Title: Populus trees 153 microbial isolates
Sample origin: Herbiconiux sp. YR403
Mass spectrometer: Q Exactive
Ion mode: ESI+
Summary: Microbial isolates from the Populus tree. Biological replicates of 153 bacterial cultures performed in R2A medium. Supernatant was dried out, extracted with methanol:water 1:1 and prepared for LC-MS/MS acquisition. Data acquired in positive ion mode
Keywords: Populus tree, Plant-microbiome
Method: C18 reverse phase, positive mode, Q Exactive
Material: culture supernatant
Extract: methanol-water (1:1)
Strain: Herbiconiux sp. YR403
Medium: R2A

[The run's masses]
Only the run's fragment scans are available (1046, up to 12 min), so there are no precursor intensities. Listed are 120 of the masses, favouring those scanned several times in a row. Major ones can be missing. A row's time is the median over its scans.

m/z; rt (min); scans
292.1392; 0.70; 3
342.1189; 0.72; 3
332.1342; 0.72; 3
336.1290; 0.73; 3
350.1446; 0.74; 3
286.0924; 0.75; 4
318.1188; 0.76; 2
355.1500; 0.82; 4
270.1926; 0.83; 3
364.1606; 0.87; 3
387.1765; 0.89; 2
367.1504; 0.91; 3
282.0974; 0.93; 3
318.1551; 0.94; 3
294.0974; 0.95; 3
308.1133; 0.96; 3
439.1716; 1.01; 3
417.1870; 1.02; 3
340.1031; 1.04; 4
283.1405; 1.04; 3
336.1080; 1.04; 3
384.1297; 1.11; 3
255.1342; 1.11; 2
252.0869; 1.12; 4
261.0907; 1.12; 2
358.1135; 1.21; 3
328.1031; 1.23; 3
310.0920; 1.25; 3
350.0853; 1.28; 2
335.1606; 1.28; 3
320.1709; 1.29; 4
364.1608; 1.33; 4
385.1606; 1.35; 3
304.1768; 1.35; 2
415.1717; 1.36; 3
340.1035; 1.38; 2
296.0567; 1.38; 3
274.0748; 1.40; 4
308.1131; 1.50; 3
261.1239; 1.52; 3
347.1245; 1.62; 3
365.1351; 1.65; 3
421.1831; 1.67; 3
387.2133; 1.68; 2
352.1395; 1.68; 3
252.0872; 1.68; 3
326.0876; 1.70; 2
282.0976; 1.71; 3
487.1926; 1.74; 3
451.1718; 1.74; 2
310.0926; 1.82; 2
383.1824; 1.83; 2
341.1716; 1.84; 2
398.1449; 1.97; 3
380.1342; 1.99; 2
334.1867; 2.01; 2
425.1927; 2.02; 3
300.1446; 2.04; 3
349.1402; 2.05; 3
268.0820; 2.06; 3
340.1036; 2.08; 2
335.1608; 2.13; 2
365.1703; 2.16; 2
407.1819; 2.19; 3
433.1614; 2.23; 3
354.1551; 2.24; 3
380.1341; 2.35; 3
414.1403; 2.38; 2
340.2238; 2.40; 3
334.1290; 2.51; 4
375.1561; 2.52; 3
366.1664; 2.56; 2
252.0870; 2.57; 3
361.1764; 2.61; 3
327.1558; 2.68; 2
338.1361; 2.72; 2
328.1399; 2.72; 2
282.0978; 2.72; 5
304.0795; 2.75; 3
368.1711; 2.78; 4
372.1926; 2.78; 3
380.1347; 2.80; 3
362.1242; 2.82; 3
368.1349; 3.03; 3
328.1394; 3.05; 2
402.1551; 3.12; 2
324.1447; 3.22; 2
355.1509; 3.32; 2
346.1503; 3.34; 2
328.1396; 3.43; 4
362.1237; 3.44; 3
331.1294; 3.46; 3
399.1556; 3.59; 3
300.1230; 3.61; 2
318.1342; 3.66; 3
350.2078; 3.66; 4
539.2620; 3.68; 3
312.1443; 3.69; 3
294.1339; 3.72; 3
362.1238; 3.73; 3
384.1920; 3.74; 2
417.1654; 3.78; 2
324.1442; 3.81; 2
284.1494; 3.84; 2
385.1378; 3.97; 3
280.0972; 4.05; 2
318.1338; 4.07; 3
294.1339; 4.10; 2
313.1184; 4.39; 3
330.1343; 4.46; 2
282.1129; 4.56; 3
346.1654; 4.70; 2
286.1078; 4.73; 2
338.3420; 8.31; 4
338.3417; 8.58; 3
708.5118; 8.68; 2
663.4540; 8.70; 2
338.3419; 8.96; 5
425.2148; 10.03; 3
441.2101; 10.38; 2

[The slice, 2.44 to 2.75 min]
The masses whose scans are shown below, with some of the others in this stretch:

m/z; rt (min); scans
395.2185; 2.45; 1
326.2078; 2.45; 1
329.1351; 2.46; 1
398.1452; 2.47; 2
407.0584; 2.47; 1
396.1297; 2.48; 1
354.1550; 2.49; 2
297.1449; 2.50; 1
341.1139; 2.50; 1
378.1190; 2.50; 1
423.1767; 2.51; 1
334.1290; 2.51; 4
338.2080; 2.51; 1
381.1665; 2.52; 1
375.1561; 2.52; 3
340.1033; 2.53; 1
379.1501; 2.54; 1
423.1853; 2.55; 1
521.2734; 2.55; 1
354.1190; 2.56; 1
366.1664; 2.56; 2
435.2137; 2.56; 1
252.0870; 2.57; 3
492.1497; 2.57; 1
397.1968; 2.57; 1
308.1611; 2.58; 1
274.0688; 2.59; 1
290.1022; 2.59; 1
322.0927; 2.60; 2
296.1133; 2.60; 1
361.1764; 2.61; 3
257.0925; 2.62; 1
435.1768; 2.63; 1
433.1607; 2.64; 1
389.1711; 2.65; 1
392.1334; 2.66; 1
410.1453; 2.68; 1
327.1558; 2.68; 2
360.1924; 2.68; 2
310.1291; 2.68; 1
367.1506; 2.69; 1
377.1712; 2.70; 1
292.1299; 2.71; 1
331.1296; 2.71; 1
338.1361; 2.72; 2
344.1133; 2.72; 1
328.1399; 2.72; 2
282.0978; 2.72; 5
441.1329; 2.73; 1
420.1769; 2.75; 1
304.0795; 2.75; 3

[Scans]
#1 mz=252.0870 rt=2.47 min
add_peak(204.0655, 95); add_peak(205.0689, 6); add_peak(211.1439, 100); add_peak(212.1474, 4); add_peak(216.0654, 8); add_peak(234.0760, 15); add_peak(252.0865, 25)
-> Likely formula C12H13NO5 ([M+H]+, ion C12H14NO5+). Confidence 0.86.
Annotated peaks: 204.0655 C11H10NO3+ loss of CH4O2; 216.0654 C12H10NO3+ loss of 2 H2O; 234.0760 C12H12NO4+ loss of H2O; 252.0865 C12H14NO5+ precursor

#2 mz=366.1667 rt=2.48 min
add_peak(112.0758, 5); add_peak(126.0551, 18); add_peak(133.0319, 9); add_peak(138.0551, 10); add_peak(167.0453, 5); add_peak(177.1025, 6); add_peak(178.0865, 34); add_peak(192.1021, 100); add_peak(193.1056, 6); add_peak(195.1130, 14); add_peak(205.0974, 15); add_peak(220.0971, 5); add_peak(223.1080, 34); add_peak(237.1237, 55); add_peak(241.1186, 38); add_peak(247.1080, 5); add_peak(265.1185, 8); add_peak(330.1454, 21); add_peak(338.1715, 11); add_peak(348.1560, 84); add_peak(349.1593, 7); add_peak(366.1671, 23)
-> Ion formula probably C17H24N3O6+. Confidence 0.80. Likely class: Carboxylic acids and derivatives.
Annotated peaks: 112.0758 C6H10NO+; 138.0551 C7H8NO2+; 167.0453 C7H7N2O3+ loss of C10H17NO3; 177.1025 C10H13N2O+ loss of C7H11NO5; 178.0865 C10H12NO2+ loss of C7H12N2O4; 192.1021 C11H14NO2+ loss of C6H10N2O4; 195.1130 C10H15N2O2+ loss of C7H9NO4; 205.0974 C11H13N2O2+ loss of C6H11NO4; 220.0971 C12H14NO3+ loss of C5H10N2O3; 223.1080 C11H15N2O3+ loss of C6H9NO3; 237.1237 C12H17N2O3+ loss of C5H7NO3; 241.1186 C11H17N2O4+ loss of C6H7NO2; 247.1080 C13H15N2O3+ loss of C4H9NO3; 265.1185 C13H17N2O4+ loss of C4H7NO2; 330.1454 C17H20N3O4+ loss of 2 H2O; 338.1715 C16H24N3O5+ loss of CO; 348.1560 C17H22N3O5+ loss of H2O; 366.1671 C17H24N3O6+ precursor

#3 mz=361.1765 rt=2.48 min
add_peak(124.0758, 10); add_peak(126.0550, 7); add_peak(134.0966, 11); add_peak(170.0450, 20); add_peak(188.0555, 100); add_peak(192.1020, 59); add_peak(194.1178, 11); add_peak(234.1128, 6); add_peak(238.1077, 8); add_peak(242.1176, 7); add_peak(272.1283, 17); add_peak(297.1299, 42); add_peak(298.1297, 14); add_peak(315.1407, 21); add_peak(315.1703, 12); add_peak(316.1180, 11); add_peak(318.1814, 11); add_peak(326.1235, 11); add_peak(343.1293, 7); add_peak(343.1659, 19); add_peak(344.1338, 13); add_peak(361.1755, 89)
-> Ion formula probably C19H25N2O5+. Confidence 0.57.
Annotated peaks: 124.0758 C7H10NO+; 134.0966 C9H12N+; 170.0450 C7H8NO4+ loss of C12H17NO; 188.0555 C7H10NO5+ loss of C12H15N; 192.1020 C11H14NO2+ loss of C8H11NO3; 194.1178 C11H16NO2+ loss of C8H9NO3; 234.1128 C13H16NO3+ loss of C6H9NO2; 238.1077 C12H16NO4+ loss of C7H9NO; 242.1176 C15H16NO2+ loss of C4H9NO3; 272.1283 C16H18NO3+ loss of C3H7NO2; 315.1703 C18H23N2O3+ loss of CH2O2; 316.1180 C17H18NO5+ loss of C2H7N; 343.1659 C19H23N2O4+ loss of H2O; 361.1755 C19H25N2O5+ precursor
Ranked candidates for C19H24N2O5 [M+H]+: 0.15 CCOC(=O)C(=NO)C1=NC2(CCCC2)Cc2cc(OC)c(OC)cc21; 0.85 something else

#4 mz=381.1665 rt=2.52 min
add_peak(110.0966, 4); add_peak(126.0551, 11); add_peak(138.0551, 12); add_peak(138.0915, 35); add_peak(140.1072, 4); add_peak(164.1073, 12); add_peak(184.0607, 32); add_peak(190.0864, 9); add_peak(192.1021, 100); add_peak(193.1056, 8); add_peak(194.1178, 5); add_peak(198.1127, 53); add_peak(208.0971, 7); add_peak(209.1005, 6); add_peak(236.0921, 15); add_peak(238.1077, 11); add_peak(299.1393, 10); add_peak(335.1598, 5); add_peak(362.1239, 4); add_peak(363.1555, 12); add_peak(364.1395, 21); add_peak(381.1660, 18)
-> Ion formula probably C18H25N2O7+. Confidence 0.81.
Annotated peaks: 110.0966 C7H12N+; 138.0551 C7H8NO2+; 138.0915 C8H12NO+; 140.1072 C8H14NO+; 164.1073 C10H14NO+; 184.0607 C8H10NO4+ loss of C10H15NO3; 190.0864 C11H12NO2+ loss of C7H13NO5; 192.1021 C11H14NO2+ loss of C7H11NO5; 194.1178 C11H16NO2+ loss of C7H9NO5; 198.1127 C10H16NO3+ loss of C8H9NO4; 208.0971 C11H14NO3+ loss of C7H11NO4; 236.0921 C12H14NO4+ loss of C6H11NO3; 238.1077 C12H16NO4+ loss of C6H9NO3; 299.1393 C17H19N2O3+; 335.1598 C17H23N2O5+ loss of CH2O2; 363.1555 C18H23N2O6+ loss of H2O; 364.1395 C18H22NO7+ loss of NH3; 381.1660 C18H25N2O7+ precursor

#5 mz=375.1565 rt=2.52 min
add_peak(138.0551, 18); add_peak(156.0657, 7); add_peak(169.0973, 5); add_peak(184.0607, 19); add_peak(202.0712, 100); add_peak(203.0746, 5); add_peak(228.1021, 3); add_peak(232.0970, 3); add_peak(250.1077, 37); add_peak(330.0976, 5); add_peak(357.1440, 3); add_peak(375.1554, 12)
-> Ion formula probably C19H23N2O6+. This scan alone may not settle the call. Confidence 0.73.
Annotated peaks: 138.0551 C7H8NO2+; 156.0657 C7H10NO3+; 169.0973 C8H13N2O2+; 184.0607 C8H10NO4+ loss of C11H13NO2; 202.0712 C8H12NO5+ loss of C11H11NO; 250.1077 C13H16NO4+ loss of C6H7NO2; 330.0976 C17H16NO6+ loss of C2H7N; 375.1554 C19H23N2O6+ precursor

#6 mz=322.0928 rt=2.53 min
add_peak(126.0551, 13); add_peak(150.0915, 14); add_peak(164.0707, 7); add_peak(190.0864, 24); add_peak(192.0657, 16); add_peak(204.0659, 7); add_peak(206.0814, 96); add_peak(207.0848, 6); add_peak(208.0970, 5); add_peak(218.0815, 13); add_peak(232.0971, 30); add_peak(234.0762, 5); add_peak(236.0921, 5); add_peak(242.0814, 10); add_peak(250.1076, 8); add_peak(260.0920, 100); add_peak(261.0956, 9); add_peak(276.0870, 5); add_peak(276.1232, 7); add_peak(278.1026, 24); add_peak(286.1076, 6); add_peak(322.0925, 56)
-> Composition C15H16NO7+; not identified further. Confidence 0.96.
Annotated peaks: 150.0915 C9H12NO+ loss of C6H4O6; 164.0707 C9H10NO2+ loss of C6H6O5; 190.0864 C11H12NO2+ loss of C4H4O5; 192.0657 C10H10NO3+ loss of C5H6O4; 204.0659 C11H10NO3+ loss of C4H6O4; 206.0814 C11H12NO3+ loss of C4H4O4; 208.0970 C11H14NO3+ loss of C4H2O4; 218.0815 C12H12NO3+ loss of C3H4O4; 232.0971 C13H14NO3+ loss of C2H2O4; 234.0762 C12H12NO4+ loss of C3H4O3; 236.0921 C12H14NO4+ loss of C3H2O3; 242.0814 C14H12NO3+ loss of CH4O4; 250.1076 C13H16NO4+ loss of C2O3; 260.0920 C14H14NO4+ loss of CH2O3; 276.0870 C14H14NO5+ loss of CH2O2; 278.1026 C14H16NO5+ loss of CO2; 322.0925 C15H16NO7+ precursor

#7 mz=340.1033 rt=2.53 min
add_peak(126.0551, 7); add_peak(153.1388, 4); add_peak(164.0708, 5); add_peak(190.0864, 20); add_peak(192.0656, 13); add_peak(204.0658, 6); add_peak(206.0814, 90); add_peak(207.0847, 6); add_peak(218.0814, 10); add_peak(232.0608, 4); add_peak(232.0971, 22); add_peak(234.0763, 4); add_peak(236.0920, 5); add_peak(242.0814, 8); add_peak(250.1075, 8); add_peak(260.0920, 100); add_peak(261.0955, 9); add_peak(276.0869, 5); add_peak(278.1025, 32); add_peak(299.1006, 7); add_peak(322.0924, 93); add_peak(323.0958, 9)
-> Likely formula C15H17NO8 ([M+H]+, ion C15H18NO8+). Confidence 0.87.
Annotated peaks: 164.0708 C9H10NO2+ loss of C6H8O6; 190.0864 C11H12NO2+ loss of C4H6O6; 192.0656 C10H10NO3+ loss of C5H8O5; 204.0658 C11H10NO3+ loss of C4H8O5; 206.0814 C11H12NO3+ loss of C4H6O5; 218.0814 C12H12NO3+ loss of C3H6O5; 232.0608 C12H10NO4+ loss of C3H8O4; 232.0971 C13H14NO3+ loss of C2H4O5; 234.0763 C12H12NO4+ loss of C3H6O4; 236.0920 C12H14NO4+ loss of C3H4O4; 242.0814 C14H12NO3+; 250.1075 C13H16NO4+ loss of C2H2O4; 260.0920 C14H14NO4+ loss of CH4O4; 276.0869 C14H14NO5+ loss of CH2O2 + H2O; 278.1025 C14H16NO5+ loss of CH2O3; 322.0924 C15H16NO7+ loss of H2O

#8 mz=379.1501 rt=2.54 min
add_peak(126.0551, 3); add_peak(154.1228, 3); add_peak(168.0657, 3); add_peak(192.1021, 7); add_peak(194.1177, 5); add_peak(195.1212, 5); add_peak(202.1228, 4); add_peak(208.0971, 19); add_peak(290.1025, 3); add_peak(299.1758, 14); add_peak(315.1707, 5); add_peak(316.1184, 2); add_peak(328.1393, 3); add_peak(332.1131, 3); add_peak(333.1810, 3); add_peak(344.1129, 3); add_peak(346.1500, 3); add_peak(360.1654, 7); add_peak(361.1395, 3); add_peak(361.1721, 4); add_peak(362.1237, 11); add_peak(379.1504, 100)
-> Ion formula probably C18H23N2O7+. Confidence 0.80.
Annotated peaks: 154.1228 C9H16NO+; 168.0657 C8H10NO3+; 192.1021 C11H14NO2+ loss of C7H9NO5; 194.1177 C11H16NO2+ loss of C7H7NO5; 202.1228 C13H16NO+ loss of C5H7NO6; 208.0971 C11H14NO3+ loss of C7H9NO4; 290.1025 C15H16NO5+ loss of C3H7NO2; 316.1184 C17H18NO5+ loss of CH5NO2; 332.1131 C17H18NO6+ loss of CH5NO; 344.1129 C18H18NO6+ loss of H2O + NH3; 361.1395 C18H21N2O6+ loss of H2O; 362.1237 C18H20NO7+ loss of NH3; 379.1504 C18H23N2O7+ precursor

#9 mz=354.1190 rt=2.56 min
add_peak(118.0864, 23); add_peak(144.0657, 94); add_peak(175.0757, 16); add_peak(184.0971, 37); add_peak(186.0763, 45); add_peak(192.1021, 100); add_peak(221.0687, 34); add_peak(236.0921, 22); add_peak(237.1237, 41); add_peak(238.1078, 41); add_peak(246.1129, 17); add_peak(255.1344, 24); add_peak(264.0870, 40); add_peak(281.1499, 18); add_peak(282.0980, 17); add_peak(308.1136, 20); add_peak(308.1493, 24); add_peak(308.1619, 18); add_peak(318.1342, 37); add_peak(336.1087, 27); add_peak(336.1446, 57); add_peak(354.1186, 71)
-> Ion formula probably C16H20NO8+. Confidence 0.78.
Annotated peaks: 118.0864 C5H12NO2+; 144.0657 C6H10NO3+; 175.0757 C11H11O2+ loss of C5H9NO6; 184.0971 C9H14NO3+ loss of C7H6O5; 186.0763 C8H12NO4+ loss of C8H8O4; 192.1021 C11H14NO2+ loss of C5H6O6; 221.0687 C11H11NO4+•; 236.0921 C12H14NO4+ loss of C4H6O4; 238.1078 C12H16NO4+ loss of C4H4O4; 246.1129 C14H16NO3+ loss of C2H4O5; 264.0870 C13H14NO5+ loss of C3H6O3; 282.0980 C13H16NO6+ loss of C3H4O2; 308.1136 C15H18NO6+ loss of CH2O2; 336.1087 C16H18NO7+ loss of H2O; 354.1186 C16H20NO8+ precursor

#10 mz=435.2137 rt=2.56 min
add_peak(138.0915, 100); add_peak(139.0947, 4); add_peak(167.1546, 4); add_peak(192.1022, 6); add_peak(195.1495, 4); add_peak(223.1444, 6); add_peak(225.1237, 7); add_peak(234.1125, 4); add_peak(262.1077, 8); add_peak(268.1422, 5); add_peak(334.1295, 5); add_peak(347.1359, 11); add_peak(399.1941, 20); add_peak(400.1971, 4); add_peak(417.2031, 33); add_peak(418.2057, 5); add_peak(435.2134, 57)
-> Ion formula probably C23H27N6O3+. Confidence 0.61.
Annotated peaks: 138.0915 C8H12NO+; 192.1022 C11H14NO2+; 223.1444 C12H19N2O2+; 225.1237 C11H17N2O3+; 334.1295 C18H16N5O2+ loss of C5H11NO; 399.1941 C23H23N6O+ loss of 2 H2O; 417.2031 C23H25N6O2+ loss of H2O; 435.2134 C23H27N6O3+ precursor

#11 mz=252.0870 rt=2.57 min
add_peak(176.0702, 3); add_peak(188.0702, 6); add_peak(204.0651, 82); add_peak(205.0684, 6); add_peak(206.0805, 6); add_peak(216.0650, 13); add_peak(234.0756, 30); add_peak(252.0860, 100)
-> Likely formula C12H13NO5 ([M+H]+, ion C12H14NO5+). Confidence 0.88.
Annotated peaks: 188.0702 C11H10NO2+ loss of CH2O2 + H2O; 204.0651 C11H10NO3+ loss of CH4O2; 206.0805 C11H12NO3+ loss of CH2O2; 216.0650 C12H10NO3+ loss of 2 H2O; 234.0756 C12H12NO4+ loss of H2O; 252.0860 C12H14NO5+ precursor

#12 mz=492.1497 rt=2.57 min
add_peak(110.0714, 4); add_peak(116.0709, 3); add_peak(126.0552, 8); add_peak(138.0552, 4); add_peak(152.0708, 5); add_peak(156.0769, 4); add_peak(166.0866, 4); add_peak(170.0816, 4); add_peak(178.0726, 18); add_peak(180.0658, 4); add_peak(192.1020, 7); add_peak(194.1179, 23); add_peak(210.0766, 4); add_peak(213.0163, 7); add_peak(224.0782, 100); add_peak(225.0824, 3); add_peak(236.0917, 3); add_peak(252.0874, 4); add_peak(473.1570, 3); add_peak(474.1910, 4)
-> Low-mass fragments fit 152.0708 C8H10NO2+.

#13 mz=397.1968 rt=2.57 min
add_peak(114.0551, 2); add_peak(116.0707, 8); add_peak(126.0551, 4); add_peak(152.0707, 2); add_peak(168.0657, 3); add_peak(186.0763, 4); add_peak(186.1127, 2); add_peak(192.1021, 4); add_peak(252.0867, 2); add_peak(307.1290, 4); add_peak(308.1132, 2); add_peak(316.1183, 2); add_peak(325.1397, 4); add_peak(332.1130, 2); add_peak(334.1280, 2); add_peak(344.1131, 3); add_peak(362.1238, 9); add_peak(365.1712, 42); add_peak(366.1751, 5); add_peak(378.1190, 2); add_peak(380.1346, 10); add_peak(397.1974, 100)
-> Tentative formulas, best first: C19H29N2O7+, score 0.39. Precursor loses CH4O to 365.1712. Low-mass fragments fit 168.0657 C8H10NO3+, 152.0707 C8H10NO2+, 116.0707 C5H10NO2+.

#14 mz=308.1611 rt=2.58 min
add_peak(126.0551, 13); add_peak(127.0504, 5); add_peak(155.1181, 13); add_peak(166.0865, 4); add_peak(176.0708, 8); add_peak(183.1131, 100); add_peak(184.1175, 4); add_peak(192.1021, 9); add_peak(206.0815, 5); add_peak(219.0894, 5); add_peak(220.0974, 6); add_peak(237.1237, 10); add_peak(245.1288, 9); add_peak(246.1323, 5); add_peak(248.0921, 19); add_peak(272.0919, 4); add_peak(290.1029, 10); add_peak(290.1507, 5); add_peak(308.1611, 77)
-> Ion formula probably C15H22N3O4+. Confidence 0.85.
Annotated peaks: 127.0504 C5H7N2O2+ loss of C10H15NO2; 155.1181 C8H15N2O+ loss of C7H7NO3; 176.0708 C10H10NO2+ loss of C5H12N2O2; 183.1131 C9H15N2O2+ loss of C6H7NO2; 192.1021 C11H14NO2+ loss of C4H8N2O2; 206.0815 C11H12NO3+ loss of C4H10N2O; 220.0974 C12H14NO3+ loss of C3H8N2O; 237.1237 C12H17N2O3+ loss of C3H5NO; 245.1288 C14H17N2O2+ loss of CH5NO2; 248.0921 C13H14NO4+ loss of C2H8N2; 290.1507 C15H20N3O3+ loss of H2O; 308.1611 C15H22N3O4+ precursor

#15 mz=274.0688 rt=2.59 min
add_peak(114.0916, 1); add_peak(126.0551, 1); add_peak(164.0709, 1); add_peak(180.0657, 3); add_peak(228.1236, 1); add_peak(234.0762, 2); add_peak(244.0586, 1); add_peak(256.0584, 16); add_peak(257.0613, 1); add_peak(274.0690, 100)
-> Comes out with scan 1, and together they fit one molecule, C12H13NO5, as [M+H]+ there and [M+Na]+ here. So this ion is probably C12H13NNaO5+.
Annotated peaks: 180.0657 C9H10NO3+ loss of C3H3NaO2; 234.0762 C12H12NO4+ loss of HNaO; 244.0586 C11H11NNaO4+ loss of CH2O; 256.0584 C12H11NNaO4+ loss of H2O; 274.0690 C12H13NNaO5+ precursor

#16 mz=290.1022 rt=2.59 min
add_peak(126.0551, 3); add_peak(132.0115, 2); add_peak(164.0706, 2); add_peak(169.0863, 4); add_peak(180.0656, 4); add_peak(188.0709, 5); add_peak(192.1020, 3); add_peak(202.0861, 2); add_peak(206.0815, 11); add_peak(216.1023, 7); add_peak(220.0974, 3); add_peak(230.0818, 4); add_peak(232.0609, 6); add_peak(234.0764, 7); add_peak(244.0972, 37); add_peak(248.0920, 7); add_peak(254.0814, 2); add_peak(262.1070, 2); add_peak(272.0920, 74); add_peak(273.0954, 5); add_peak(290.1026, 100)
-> Composition C15H16NO5+; not identified further. Confidence 0.99.
Annotated peaks: 169.0863 C9H13O3+ loss of C6H3NO2; 180.0656 C9H10NO3+ loss of C6H6O2; 188.0709 C11H10NO2+ loss of C4H6O3; 206.0815 C11H12NO3+ loss of C4H4O2; 216.1023 C13H14NO2+ loss of C2H2O3; 230.0818 C13H12NO3+ loss of C2H4O2; 232.0609 C12H10NO4+ loss of C3H6O; 234.0764 C12H12NO4+ loss of C3H4O; 244.0972 C14H14NO3+ loss of CH2O2; 248.0920 C13H14NO4+ loss of C2H2O; 272.0920 C15H14NO4+ loss of H2O; 290.1026 C15H16NO5+ precursor

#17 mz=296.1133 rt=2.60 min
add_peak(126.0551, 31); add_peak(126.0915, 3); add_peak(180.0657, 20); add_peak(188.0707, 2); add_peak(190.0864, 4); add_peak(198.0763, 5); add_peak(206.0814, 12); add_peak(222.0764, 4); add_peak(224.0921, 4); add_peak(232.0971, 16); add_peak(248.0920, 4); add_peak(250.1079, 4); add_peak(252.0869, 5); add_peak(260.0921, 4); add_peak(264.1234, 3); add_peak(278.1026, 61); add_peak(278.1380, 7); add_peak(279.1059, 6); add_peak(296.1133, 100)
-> Likely formula C14H17NO6 ([M+H]+, ion C14H18NO6+). Confidence 0.83.
Annotated peaks: 126.0915 C7H12NO+ loss of C7H6O5; 180.0657 C9H10NO3+ loss of C5H8O3; 190.0864 C11H12NO2+ loss of C3H6O4; 198.0763 C9H12NO4+ loss of C5H6O2; 206.0814 C11H12NO3+ loss of C3H6O3; 222.0764 C11H12NO4+ loss of C3H6O2; 224.0921 C11H14NO4+ loss of C3H4O2; 232.0971 C13H14NO3+ loss of CH2O2 + H2O; 248.0920 C13H14NO4+ loss of CH4O2; 250.1079 C13H16NO4+ loss of CH2O2; 252.0869 C12H14NO5+ loss of C2H4O; 260.0921 C14H14NO4+ loss of 2 H2O; 278.1026 C14H16NO5+ loss of H2O; 296.1133 C14H18NO6+ precursor

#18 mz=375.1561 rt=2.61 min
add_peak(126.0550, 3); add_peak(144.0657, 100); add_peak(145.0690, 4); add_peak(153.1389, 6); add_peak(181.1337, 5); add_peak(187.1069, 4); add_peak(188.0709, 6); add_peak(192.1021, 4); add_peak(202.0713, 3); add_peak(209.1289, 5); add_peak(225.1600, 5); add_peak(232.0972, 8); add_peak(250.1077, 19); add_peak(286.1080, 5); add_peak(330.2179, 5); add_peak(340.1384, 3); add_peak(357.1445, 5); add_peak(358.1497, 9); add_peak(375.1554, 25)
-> Ion formula probably C19H23N2O6+. This scan alone may not settle the call. Confidence 0.76.
Annotated peaks: 144.0657 C6H10NO3+; 153.1389 C9H17N2+; 181.1337 C10H17N2O+ loss of C9H6O5; 188.0709 C11H10NO2+ loss of C8H13NO4; 192.1021 C11H14NO2+ loss of C8H9NO4; 209.1289 C11H17N2O2+ loss of C8H6O4; 232.0972 C13H14NO3+ loss of C6H9NO3; 250.1077 C13H16NO4+ loss of C6H7NO2; 286.1080 C16H16NO4+ loss of C3H7NO2; 357.1445 C19H21N2O5+ loss of H2O; 375.1554 C19H23N2O6+ precursor

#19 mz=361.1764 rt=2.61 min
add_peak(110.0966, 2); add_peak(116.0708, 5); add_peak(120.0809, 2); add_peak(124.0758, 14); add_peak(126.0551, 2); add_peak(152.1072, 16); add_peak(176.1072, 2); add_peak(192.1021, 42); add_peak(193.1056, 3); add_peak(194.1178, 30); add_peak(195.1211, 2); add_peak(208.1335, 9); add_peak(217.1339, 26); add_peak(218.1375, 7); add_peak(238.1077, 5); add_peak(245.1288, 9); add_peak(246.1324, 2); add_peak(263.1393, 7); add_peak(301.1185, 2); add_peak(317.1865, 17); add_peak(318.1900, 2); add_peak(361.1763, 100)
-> Tentative formulas, best first: C19H25N2O5+, score 0.57. If right, neutral C19H24N2O5, [M+H]+. Assuming C19H25N2O5+: assigned product ions: 317.1865 C18H25N2O3+, 301.1185 C16H17N2O4+, 263.1393 C14H19N2O3+, 245.1288 C14H17N2O2+, 238.1077 C12H16NO4+, 217.1339 C13H17N2O+, 208.1335 C12H18NO2+, 194.1178 C11H16NO2+, 192.1021 C11H14NO2+, 176.1072 C11H14NO+, 152.1072 C9H14NO+, 124.0758 C7H10NO+, 120.0809 C8H10N+, 116.0708 C5H10NO2+, 110.0966 C7H12N+. Precursor loses CO2 to 317.1865.

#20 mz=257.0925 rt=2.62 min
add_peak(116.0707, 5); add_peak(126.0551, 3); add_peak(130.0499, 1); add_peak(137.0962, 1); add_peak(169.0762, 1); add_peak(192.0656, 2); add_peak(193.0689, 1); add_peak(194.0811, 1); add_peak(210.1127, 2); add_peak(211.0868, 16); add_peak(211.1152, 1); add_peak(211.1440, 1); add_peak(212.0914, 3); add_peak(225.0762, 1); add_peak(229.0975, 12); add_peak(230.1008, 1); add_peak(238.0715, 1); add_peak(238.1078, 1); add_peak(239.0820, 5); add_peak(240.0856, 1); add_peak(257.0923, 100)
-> Likely formula C14H12N2O3 ([M+H]+, ion C14H13N2O3+). Confidence 0.93.
Annotated peaks: 169.0762 C11H9N2+ loss of C3H4O3; 192.0656 C10H10NO3+ loss of C4H3N; 211.0868 C13H11N2O+ loss of CH2O2; 229.0975 C13H13N2O2+ loss of CO; 239.0820 C14H11N2O2+ loss of H2O; 257.0923 C14H13N2O3+ precursor
Ranked candidates for C14H12N2O3 [M+H]+: 0.27 dichotomine A, CC(O)c1nc(C(=O)O)cc2c1[nH]c1ccccc12; 0.73 something else

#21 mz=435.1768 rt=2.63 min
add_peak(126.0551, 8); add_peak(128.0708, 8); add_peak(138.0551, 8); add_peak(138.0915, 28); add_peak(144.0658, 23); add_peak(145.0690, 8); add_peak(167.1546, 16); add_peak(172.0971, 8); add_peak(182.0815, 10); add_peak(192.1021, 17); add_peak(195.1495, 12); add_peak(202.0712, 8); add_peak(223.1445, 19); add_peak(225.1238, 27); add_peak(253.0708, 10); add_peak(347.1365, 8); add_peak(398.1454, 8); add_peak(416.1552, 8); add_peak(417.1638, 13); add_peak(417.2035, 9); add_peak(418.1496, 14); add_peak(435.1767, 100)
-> Ion formula probably C21H27N2O8+. Confidence 0.61.
Annotated peaks: 128.0708 C6H10NO2+; 138.0551 C7H8NO2+; 138.0915 C8H12NO+; 144.0658 C6H10NO3+; 167.1546 C10H19N2+; 172.0971 C8H14NO3+; 182.0815 C9H12NO3+; 192.1021 C11H14NO2+; 195.1495 C11H19N2O+; 202.0712 C8H12NO5+; 223.1445 C12H19N2O2+; 225.1238 C11H17N2O3+; 253.0708 C12H13O6+ loss of C9H14N2O2; 347.1365 C18H21NO6+•; 418.1496 C21H24NO8+ loss of NH3; 435.1767 C21H27N2O8+ precursor

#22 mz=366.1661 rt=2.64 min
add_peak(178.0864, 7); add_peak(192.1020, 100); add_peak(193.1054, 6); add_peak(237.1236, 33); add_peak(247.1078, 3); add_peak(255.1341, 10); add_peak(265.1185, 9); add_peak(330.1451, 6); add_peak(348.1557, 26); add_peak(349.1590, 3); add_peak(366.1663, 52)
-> Ion formula probably C17H24N3O6+. Confidence 0.80. Likely class: Carboxylic acids and derivatives.
Annotated peaks: 178.0864 C10H12NO2+ loss of C7H12N2O4; 192.1020 C11H14NO2+ loss of C6H10N2O4; 237.1236 C12H17N2O3+ loss of C5H7NO3; 255.1341 C12H19N2O4+ loss of C5H5NO2; 265.1185 C13H17N2O4+ loss of C4H7NO2; 330.1451 C17H20N3O4+ loss of 2 H2O; 348.1557 C17H22N3O5+ loss of H2O; 366.1663 C17H24N3O6+ precursor

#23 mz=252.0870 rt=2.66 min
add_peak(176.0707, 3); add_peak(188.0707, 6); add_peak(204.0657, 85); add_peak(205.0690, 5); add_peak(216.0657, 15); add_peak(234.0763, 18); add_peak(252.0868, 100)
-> Composition C12H14NO5+; not identified further. Confidence 0.95.
Annotated peaks: 188.0707 C11H10NO2+ loss of CH2O2 + H2O; 204.0657 C11H10NO3+ loss of CH4O2; 216.0657 C12H10NO3+ loss of 2 H2O; 234.0763 C12H12NO4+ loss of H2O; 252.0868 C12H14NO5+ precursor

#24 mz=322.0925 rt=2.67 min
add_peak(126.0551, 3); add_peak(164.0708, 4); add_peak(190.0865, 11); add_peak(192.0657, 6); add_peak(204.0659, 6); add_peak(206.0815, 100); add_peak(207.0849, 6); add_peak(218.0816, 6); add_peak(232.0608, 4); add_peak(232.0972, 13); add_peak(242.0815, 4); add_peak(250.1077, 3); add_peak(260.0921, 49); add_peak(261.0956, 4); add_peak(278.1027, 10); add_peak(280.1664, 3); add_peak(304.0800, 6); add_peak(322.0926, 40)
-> Comes out with scan 7, and together they fit one molecule, C15H17NO8, as [M+H]+ there and [M+H-H2O]+ here. So this ion is probably C15H16NO7+.
Annotated peaks: 164.0708 C9H10NO2+ loss of C6H6O5; 190.0865 C11H12NO2+ loss of C4H4O5; 192.0657 C10H10NO3+ loss of C5H6O4; 204.0659 C11H10NO3+ loss of C4H6O4; 206.0815 C11H12NO3+ loss of C4H4O4; 218.0816 C12H12NO3+ loss of C3H4O4; 232.0972 C13H14NO3+ loss of C2H2O4; 242.0815 C14H12NO3+ loss of CH4O4; 260.0921 C14H14NO4+ loss of CH2O3; 278.1027 C14H16NO5+ loss of CO2; 322.0926 C15H16NO7+ precursor

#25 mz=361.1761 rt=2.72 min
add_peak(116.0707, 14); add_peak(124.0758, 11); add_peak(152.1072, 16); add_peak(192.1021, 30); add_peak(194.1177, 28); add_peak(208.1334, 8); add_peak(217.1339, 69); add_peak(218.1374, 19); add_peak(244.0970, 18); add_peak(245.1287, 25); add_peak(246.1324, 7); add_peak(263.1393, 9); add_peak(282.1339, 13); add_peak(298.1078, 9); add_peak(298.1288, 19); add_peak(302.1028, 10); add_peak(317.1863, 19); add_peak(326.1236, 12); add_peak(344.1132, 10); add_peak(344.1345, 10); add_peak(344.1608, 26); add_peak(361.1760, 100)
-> Tentative formulas, best first: C19H25N2O5+, score 0.24. Precursor loses CO2 to 317.1863, C3H9N to 302.1028. Low-mass fragments fit 152.1072 C9H14NO+, 124.0758 C7H10NO+, 116.0707 C5H10NO2+.

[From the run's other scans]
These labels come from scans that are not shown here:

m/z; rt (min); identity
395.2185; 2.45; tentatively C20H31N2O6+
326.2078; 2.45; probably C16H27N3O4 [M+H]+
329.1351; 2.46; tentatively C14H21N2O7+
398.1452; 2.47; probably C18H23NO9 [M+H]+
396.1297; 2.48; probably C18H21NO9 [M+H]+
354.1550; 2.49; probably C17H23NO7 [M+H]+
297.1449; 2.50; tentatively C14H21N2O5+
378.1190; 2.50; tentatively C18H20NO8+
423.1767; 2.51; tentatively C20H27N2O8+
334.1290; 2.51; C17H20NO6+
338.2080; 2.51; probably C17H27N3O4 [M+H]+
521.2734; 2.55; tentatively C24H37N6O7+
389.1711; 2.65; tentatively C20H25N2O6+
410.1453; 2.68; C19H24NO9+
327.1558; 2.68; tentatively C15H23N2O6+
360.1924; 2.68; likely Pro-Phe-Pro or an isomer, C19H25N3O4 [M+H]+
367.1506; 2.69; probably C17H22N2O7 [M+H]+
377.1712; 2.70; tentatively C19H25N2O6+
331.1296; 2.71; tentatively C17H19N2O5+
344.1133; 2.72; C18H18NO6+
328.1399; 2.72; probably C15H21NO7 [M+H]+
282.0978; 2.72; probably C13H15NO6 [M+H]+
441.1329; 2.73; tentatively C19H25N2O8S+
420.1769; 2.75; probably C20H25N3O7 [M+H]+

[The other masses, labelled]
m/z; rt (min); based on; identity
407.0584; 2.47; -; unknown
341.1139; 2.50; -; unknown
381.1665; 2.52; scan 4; tentatively C18H25N2O7+
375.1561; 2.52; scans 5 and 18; tentatively C19H23N2O6+
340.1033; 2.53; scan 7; probably C15H17NO8 [M+H]+
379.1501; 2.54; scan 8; tentatively C18H23N2O7+
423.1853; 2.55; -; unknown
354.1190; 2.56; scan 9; tentatively C16H20NO8+
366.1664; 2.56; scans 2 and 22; tentatively C17H24N3O6+
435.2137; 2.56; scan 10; tentatively C23H27N6O3+
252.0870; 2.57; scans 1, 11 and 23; probably C12H13NO5 [M+H]+
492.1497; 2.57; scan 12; unknown
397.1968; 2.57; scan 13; unknown
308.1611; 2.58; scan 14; tentatively C15H22N3O4+
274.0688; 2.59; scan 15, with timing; probably [M+Na]+ of the molecule that gives 252.0870 (C12H13NO5)
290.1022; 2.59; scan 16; C15H16NO5+
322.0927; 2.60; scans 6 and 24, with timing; probably [M+H-H2O]+ of the molecule that gives 340.1033 (C15H17NO8)
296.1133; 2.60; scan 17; probably C14H17NO6 [M+H]+
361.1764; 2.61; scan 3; tentatively C19H25N2O5+
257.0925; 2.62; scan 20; probably C14H12N2O3 [M+H]+
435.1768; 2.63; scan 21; tentatively C21H27N2O8+
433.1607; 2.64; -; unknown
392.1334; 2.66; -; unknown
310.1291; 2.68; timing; probably [M+H-H2O]+ of the molecule that gives 328.1399 (C15H21NO7)
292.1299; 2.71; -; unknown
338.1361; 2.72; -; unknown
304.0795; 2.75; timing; probably [M+Na]+ of the molecule that gives 282.0978 (C13H15NO6)

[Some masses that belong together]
- At 2.53 min, 2 masses probably come from one molecule, C15H17NO8: 340.1033 [M+H]+ and 322.0927 [M+H-H2O]+.
- At 2.57 min, 2 masses probably come from one molecule, C12H13NO5: 252.0870 [M+H]+ and 274.0688 [M+Na]+.
- At 2.72 min, 2 masses probably come from one molecule, C15H21NO7: 328.1399 [M+H]+ and 310.1291 [M+H-H2O]+.
- At 2.72 min, 2 masses probably come from one molecule, C13H15NO6: 282.0978 [M+H]+ and 304.0795 [M+Na]+.